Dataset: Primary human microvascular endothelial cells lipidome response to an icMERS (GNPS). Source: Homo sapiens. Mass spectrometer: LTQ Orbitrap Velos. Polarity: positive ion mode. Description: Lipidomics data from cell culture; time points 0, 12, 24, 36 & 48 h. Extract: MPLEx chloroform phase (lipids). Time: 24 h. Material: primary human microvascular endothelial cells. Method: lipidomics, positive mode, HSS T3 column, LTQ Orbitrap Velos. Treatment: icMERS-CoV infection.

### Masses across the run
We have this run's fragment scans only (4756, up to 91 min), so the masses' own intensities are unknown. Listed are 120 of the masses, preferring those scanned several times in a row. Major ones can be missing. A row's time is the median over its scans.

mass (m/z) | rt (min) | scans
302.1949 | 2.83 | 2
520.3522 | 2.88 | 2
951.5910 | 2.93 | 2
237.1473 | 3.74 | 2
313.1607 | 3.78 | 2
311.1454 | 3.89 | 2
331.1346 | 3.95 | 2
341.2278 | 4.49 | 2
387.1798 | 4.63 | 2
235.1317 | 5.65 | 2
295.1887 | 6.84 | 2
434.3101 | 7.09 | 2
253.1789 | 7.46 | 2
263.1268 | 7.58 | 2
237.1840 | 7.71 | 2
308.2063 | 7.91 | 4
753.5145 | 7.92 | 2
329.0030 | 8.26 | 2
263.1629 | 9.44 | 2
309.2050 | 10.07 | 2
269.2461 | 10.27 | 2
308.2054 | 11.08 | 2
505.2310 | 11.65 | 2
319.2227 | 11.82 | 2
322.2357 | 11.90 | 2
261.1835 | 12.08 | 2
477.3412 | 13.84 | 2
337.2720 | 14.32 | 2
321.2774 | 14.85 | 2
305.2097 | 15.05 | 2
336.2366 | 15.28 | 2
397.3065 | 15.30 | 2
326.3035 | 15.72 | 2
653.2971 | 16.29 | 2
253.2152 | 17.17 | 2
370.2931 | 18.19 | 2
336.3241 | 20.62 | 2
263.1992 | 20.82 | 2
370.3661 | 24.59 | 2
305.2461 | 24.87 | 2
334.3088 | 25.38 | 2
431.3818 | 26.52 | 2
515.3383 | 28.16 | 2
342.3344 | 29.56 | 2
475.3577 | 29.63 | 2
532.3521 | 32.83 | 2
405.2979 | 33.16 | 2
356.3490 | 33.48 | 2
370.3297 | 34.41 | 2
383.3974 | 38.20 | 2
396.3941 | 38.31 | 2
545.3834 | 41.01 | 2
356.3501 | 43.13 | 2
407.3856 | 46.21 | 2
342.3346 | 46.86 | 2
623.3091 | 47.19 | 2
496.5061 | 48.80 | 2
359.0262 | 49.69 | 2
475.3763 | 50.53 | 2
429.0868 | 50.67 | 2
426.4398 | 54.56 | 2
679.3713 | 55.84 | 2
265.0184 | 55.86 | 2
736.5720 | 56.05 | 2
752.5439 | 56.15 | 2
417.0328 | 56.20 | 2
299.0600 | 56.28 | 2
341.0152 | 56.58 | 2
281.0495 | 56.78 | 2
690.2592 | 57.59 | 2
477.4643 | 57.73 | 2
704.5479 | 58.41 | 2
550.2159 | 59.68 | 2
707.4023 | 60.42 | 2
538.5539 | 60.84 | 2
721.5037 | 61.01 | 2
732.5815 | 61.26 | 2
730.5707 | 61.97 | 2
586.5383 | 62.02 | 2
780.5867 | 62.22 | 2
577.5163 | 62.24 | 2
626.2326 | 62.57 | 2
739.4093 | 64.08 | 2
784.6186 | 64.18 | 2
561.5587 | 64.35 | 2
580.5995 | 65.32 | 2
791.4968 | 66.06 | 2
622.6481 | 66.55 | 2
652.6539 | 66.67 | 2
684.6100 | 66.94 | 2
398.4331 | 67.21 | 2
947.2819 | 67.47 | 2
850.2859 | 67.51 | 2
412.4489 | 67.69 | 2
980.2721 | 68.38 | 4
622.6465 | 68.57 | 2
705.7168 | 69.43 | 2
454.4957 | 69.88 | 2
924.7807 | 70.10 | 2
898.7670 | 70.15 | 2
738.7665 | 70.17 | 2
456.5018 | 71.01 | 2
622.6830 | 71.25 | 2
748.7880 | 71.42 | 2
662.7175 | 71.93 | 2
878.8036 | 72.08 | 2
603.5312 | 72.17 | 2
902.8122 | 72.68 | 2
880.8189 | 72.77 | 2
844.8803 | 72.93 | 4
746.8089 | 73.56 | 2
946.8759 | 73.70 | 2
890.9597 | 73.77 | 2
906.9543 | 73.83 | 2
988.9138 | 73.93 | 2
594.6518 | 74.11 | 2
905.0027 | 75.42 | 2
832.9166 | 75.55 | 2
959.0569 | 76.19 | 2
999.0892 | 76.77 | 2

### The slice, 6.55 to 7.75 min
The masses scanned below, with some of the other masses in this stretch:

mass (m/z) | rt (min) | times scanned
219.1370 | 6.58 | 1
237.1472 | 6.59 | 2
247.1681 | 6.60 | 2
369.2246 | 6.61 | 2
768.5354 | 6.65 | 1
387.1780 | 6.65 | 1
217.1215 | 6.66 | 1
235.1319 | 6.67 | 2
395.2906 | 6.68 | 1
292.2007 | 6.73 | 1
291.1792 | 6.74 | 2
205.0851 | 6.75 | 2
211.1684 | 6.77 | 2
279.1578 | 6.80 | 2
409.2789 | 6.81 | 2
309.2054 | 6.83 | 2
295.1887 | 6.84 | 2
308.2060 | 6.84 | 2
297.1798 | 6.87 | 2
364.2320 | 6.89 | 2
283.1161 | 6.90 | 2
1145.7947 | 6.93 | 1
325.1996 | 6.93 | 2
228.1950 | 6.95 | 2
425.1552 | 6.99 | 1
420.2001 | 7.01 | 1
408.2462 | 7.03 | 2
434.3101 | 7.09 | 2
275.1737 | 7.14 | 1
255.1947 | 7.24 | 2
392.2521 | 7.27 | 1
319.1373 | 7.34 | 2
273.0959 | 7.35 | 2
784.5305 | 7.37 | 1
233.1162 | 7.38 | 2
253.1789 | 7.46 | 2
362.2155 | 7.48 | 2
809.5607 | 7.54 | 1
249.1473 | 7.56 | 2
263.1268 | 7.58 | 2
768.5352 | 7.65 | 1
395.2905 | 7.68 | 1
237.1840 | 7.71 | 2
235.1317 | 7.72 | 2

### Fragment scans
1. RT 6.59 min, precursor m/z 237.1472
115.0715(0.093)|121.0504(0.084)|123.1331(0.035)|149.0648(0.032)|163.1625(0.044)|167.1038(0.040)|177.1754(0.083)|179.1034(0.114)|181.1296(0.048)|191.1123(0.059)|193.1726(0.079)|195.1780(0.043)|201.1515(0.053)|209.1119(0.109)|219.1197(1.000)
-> The ion is C14H21O3+. A better scan would help confirm this. Much of the strong signal is not assigned to this ion.

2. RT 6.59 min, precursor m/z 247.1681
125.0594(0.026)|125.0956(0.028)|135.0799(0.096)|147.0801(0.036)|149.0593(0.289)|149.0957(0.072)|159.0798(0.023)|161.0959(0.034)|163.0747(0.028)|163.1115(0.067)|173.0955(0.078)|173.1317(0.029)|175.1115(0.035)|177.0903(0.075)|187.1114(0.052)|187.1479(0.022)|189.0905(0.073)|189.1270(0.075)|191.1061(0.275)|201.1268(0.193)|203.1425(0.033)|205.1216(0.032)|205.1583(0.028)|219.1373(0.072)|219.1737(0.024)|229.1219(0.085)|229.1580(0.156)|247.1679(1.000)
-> The ion is C16H23O2+. Confidence 1.00.
Assigned peaks:
247.1679 = C16H23O2+ (precursor)
229.1580 = C16H21O+
219.1737 = C15H23O+
219.1373 = C14H19O2+
205.1583 = C14H21O+
205.1216 = C13H17O2+
203.1425 = C14H19O+
201.1268 = C14H17O+
191.1061 = C12H15O2+
189.1270 = C13H17O+
189.0905 = C12H13O2+
187.1479 = C14H19+
187.1114 = C13H15O+
177.0903 = C11H13O2+
175.1115 = C12H15O+
173.1317 = C13H17+
173.0955 = C12H13O+
163.1115 = C11H15O+
163.0747 = C10H11O2+
161.0959 = C11H13O+
159.0798 = C11H11O+
149.0957 = C10H13O+
149.0593 = C9H9O2+
147.0801 = C10H11O+
135.0799 = C9H11O+
125.0956 = C8H13O+
125.0594 = C7H9O2+

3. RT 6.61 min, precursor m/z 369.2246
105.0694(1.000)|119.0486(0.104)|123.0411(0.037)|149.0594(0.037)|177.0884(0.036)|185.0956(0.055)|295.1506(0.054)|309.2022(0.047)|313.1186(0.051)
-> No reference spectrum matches. Candidate ion formulas, none certain: C20H33O6+ 0.42. By mass alone: 105.0694 C8H9+.

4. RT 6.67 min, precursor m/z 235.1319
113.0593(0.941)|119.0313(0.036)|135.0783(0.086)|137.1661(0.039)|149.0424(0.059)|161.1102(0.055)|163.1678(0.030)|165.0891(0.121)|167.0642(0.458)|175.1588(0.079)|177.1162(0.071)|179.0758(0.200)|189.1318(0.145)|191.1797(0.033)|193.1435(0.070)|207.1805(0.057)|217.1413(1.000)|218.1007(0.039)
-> The ion is C14H19O3+. A better scan would help confirm this. Much of the strong signal is not assigned to this ion.

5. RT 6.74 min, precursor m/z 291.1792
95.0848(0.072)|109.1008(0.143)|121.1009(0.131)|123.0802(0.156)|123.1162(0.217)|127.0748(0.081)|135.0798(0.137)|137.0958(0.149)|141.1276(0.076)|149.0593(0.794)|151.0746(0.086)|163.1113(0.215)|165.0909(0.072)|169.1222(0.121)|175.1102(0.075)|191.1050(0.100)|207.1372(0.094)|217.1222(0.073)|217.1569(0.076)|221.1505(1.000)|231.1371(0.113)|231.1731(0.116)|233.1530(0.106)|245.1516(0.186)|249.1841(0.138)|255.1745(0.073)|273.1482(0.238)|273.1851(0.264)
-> Tentative composition C14H27O6+. This spectrum alone may not be enough to confirm it.

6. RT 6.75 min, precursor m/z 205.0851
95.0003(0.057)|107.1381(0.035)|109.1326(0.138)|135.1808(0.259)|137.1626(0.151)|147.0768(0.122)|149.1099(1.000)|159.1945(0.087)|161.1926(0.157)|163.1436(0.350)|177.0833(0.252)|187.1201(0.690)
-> Tentative composition C12H13O3+. A better scan would help confirm this. Much of the strong signal is not assigned to this ion.

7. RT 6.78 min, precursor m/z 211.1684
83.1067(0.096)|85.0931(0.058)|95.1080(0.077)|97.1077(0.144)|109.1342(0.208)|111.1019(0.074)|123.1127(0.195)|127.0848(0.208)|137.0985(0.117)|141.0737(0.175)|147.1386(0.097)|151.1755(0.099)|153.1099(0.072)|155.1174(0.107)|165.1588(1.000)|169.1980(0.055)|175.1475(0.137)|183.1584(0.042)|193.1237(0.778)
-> Tentative composition C13H23O2+. Much of the strong signal is not assigned to this ion.

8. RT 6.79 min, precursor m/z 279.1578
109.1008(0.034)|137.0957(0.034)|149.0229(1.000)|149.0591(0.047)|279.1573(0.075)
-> Ion C16H23O4+, likely [M+H]+ of C16H22O4; structure open. Confidence 0.97. Class: Benzene and substituted derivatives.
Assigned peaks:
279.1573 = C16H23O4+ (precursor)
149.0591 = C9H9O2+
149.0229 = C8H5O3+

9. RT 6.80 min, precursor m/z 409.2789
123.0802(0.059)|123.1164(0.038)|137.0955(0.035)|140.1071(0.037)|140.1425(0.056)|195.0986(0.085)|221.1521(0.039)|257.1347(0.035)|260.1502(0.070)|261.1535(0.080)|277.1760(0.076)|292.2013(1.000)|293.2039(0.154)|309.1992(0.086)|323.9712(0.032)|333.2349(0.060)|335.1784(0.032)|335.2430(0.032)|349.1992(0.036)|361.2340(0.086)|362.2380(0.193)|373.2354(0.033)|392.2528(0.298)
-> Precursor ion composition C21H37N4O4+; no structure assigned.
Assigned peaks:
392.2528 = C21H34N3O4+
292.2013 = C16H26N3O2+
140.1425 = C9H18N+
123.0802 = C8H11O+

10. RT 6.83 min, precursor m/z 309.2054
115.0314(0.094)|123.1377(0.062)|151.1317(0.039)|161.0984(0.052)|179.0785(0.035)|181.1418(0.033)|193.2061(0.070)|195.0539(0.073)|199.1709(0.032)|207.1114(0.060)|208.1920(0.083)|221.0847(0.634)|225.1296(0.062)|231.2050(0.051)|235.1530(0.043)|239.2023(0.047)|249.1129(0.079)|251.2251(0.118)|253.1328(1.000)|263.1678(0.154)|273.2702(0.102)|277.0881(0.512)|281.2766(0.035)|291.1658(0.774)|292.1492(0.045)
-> The ion is C18H29O4+. A better scan would help confirm this. Much of the strong signal is not assigned to this ion.

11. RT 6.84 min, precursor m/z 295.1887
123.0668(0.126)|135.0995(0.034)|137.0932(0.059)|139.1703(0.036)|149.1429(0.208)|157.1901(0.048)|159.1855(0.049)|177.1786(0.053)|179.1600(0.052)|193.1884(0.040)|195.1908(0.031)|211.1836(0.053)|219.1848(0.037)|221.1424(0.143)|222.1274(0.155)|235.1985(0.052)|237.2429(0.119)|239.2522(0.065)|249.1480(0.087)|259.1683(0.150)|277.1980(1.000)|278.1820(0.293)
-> The ion is C17H27O4+. A better scan would help confirm this. Much of the strong signal is not assigned to this ion.

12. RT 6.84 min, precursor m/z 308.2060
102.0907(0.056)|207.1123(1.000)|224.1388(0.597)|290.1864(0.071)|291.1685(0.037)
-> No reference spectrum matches. Formula: undetermined. By mass alone: 102.0907 C5H12NO+.

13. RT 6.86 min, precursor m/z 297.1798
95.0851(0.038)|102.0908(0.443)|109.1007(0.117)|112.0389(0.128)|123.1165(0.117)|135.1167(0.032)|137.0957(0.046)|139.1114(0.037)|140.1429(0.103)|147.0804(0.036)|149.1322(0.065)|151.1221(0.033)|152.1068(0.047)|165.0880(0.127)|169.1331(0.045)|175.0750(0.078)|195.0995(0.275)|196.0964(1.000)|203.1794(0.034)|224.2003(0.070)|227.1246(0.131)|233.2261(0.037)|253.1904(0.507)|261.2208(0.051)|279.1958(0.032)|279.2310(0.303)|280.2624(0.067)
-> Tentative composition C15H25N2O4+. A better scan would help confirm this. Confidence 0.73.
Assigned peaks:
253.1904 = C14H25N2O2+
196.0964 = C10H14NO3+
169.1331 = C9H17N2O+
152.1068 = C9H14NO+
149.1322 = C11H17+
140.1429 = C9H18N+
137.0957 = C9H13O+
123.1165 = C9H15+
112.0389 = C5H6NO2+
109.1007 = C8H13+
102.0908 = C5H12NO+

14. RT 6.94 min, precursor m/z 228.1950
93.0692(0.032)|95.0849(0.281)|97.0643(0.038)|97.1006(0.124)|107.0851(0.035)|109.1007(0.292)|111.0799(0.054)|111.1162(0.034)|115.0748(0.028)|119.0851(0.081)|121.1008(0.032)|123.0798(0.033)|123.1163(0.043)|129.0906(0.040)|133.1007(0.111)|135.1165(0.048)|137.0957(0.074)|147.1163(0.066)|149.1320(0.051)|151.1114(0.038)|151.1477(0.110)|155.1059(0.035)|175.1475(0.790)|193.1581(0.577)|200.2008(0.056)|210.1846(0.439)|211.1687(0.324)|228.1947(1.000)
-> The ion is C13H26NO2+. Confidence 1.00. Class: Fatty Acyls.
Assigned peaks:
228.1947 = C13H26NO2+ (precursor)
211.1687 = C13H23O2+
210.1846 = C13H24NO+
200.2008 = C12H26NO+
193.1581 = C13H21O+
175.1475 = C13H19+
155.1059 = C9H15O2+
151.1477 = C11H19+
151.1114 = C10H15O+
149.1320 = C11H17+
147.1163 = C11H15+
135.1165 = C10H15+
133.1007 = C10H13+
129.0906 = C7H13O2+
123.1163 = C9H15+
123.0798 = C8H11O+
121.1008 = C9H13+
119.0851 = C9H11+
111.1162 = C8H15+
111.0799 = C7H11O+
109.1007 = C8H13+
107.0851 = C8H11+
97.1006 = C7H13+
97.0643 = C6H9O+
95.0849 = C7H11+
93.0692 = C7H9+

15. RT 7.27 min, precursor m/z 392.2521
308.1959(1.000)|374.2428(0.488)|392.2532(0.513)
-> Ion C21H34N3O4+, likely [M+H]+ of C21H33N3O4; structure open. Confidence 0.99. Class: Benzene and substituted derivatives.
Structure candidates for C21H33N3O4 [M+H]+, most likely first:
CC(C)(C)C(=O)Nc1cc(NC(=O)C(C)(C)C)c(O)c(NC(=O)C(C)(C)C)c1 (in silico), p=4%
CC(C)CC(=O)Nc1cc(NC(=O)CC(C)C)c(O)c(NC(=O)CC(C)C)c1 (in silico), p=4%
CCCCC(=O)Nc1cc(NC(=O)CCCC)c(O)c(NC(=O)CCCC)c1 (in silico), p=3%
something else, p=89%
Assigned peaks:
392.2532 = C21H34N3O4+ (precursor)
374.2428 = C21H32N3O3+
308.1959 = C16H26N3O3+

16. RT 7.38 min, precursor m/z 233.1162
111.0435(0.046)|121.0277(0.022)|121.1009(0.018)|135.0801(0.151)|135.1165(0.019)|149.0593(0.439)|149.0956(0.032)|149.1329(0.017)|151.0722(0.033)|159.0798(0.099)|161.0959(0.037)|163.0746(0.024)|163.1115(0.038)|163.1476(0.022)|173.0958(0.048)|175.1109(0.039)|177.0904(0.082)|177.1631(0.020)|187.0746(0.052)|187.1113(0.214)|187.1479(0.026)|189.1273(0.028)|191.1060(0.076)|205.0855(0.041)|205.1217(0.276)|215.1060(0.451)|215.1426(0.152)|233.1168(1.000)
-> The ion is C14H17O3+. Confidence 0.99.
Assigned peaks:
233.1168 = C14H17O3+ (precursor)
215.1060 = C14H15O2+
205.1217 = C13H17O2+
205.0855 = C12H13O3+
191.1060 = C12H15O2+
189.1273 = C13H17O+
187.1113 = C13H15O+
187.0746 = C12H11O2+
177.0904 = C11H13O2+
175.1109 = C12H15O+
173.0958 = C12H13O+
163.1115 = C11H15O+
163.0746 = C10H11O2+
161.0959 = C11H13O+
159.0798 = C11H11O+
149.0956 = C10H13O+
149.0593 = C9H9O2+
135.1165 = C10H15+
135.0801 = C9H11O+
121.0277 = C7H5O2+
111.0435 = C6H7O2+

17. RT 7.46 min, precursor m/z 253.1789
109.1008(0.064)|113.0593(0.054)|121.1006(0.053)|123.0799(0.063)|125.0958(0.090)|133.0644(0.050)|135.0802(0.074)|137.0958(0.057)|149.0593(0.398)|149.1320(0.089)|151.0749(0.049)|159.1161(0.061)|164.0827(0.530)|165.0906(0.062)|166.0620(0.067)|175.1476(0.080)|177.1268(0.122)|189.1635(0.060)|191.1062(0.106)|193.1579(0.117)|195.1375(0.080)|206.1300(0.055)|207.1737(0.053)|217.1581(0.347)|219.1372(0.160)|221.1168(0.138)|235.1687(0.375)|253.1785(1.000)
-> Ion C15H25O3+, likely [M+H]+ of C15H24O3; structure open. Confidence 0.95.
Assigned peaks:
253.1785 = C15H25O3+ (precursor)
235.1687 = C15H23O2+
219.1372 = C14H19O2+
217.1581 = C15H21O+
207.1737 = C14H23O+
206.1300 = C13H18O2+•
195.1375 = C12H19O2+
193.1579 = C13H21O+
191.1062 = C12H15O2+
189.1635 = C14H21+
177.1268 = C12H17O+
175.1476 = C13H19+
165.0906 = C10H13O2+
164.0827 = C10H12O2+•
159.1161 = C12H15+
151.0749 = C9H11O2+
149.1320 = C11H17+
137.0958 = C9H13O+
135.0802 = C9H11O+
133.0644 = C9H9O+
125.0958 = C8H13O+
123.0799 = C8H11O+
121.1006 = C9H13+
113.0593 = C6H9O2+
109.1008 = C8H13+

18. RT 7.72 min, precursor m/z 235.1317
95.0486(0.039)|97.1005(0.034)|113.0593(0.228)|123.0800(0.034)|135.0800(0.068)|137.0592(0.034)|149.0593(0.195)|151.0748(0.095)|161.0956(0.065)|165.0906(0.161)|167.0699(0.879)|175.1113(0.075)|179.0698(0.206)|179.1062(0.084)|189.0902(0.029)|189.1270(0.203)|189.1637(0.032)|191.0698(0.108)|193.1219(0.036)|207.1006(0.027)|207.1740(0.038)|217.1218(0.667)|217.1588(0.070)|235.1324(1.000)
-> The ion is C14H19O3+. Confidence 1.00.
Assigned peaks:
235.1324 = C14H19O3+ (precursor)
217.1218 = C14H17O2+
193.1219 = C12H17O2+
191.0698 = C11H11O3+
189.1270 = C13H17O+
179.1062 = C11H15O2+
179.0698 = C10H11O3+
175.1113 = C12H15O+
167.0699 = C9H11O3+
165.0906 = C10H13O2+
161.0956 = C11H13O+
151.0748 = C9H11O2+
149.0593 = C9H9O2+
135.0800 = C9H11O+
113.0593 = C6H9O2+
95.0486 = C6H7O+

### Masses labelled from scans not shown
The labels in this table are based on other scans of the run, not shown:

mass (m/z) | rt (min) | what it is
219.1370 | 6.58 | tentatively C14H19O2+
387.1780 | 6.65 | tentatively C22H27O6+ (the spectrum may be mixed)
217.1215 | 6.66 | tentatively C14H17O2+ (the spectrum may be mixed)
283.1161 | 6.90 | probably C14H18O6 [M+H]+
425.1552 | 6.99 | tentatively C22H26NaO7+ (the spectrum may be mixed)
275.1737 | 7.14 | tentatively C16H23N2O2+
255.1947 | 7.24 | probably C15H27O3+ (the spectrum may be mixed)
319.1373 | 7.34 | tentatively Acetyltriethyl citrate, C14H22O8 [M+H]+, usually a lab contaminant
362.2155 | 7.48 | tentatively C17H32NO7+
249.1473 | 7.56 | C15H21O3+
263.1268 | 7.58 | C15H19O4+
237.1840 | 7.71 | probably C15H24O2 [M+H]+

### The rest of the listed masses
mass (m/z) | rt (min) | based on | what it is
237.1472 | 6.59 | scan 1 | probably C14H21O3+ (the spectrum may be mixed)
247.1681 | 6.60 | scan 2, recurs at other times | C16H23O2+ (perhaps background, or a peak's tail)
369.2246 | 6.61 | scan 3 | unlabelled
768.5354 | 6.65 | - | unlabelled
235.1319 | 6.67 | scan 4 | probably C14H19O3+ (the spectrum may be mixed)
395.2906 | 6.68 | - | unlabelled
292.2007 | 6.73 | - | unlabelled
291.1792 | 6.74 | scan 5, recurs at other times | tentatively C14H27O6+ (perhaps background, or a peak's tail)
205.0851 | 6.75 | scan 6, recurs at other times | tentatively C12H13O3+ (the spectrum may be mixed) (perhaps background, or a peak's tail)
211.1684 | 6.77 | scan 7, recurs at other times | tentatively C13H23O2+ (the spectrum may be mixed) (perhaps background, or a peak's tail)
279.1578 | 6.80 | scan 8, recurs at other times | probably C16H22O4 [M+H]+ (perhaps background, or a peak's tail)
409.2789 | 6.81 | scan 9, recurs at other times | C21H37N4O4+ (perhaps background, or a peak's tail)
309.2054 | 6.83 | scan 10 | probably C18H29O4+ (the spectrum may be mixed)
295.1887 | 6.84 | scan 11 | probably C17H27O4+ (the spectrum may be mixed)
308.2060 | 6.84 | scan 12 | unlabelled
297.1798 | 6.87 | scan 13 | tentatively C15H25N2O4+
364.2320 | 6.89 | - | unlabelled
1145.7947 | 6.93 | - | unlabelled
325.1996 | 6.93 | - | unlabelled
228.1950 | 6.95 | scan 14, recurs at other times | C13H26NO2+ (perhaps background, or a peak's tail)
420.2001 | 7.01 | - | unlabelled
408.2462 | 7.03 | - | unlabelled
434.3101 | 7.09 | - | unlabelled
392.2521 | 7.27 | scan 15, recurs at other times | probably C21H33N3O4 [M+H]+ (perhaps background, or a peak's tail)
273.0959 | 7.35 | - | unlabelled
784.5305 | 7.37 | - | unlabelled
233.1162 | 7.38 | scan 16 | C14H17O3+
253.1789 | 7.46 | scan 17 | probably C15H24O3 [M+H]+
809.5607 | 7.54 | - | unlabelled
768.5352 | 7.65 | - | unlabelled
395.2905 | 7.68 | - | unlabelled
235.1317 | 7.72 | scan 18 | C14H19O3+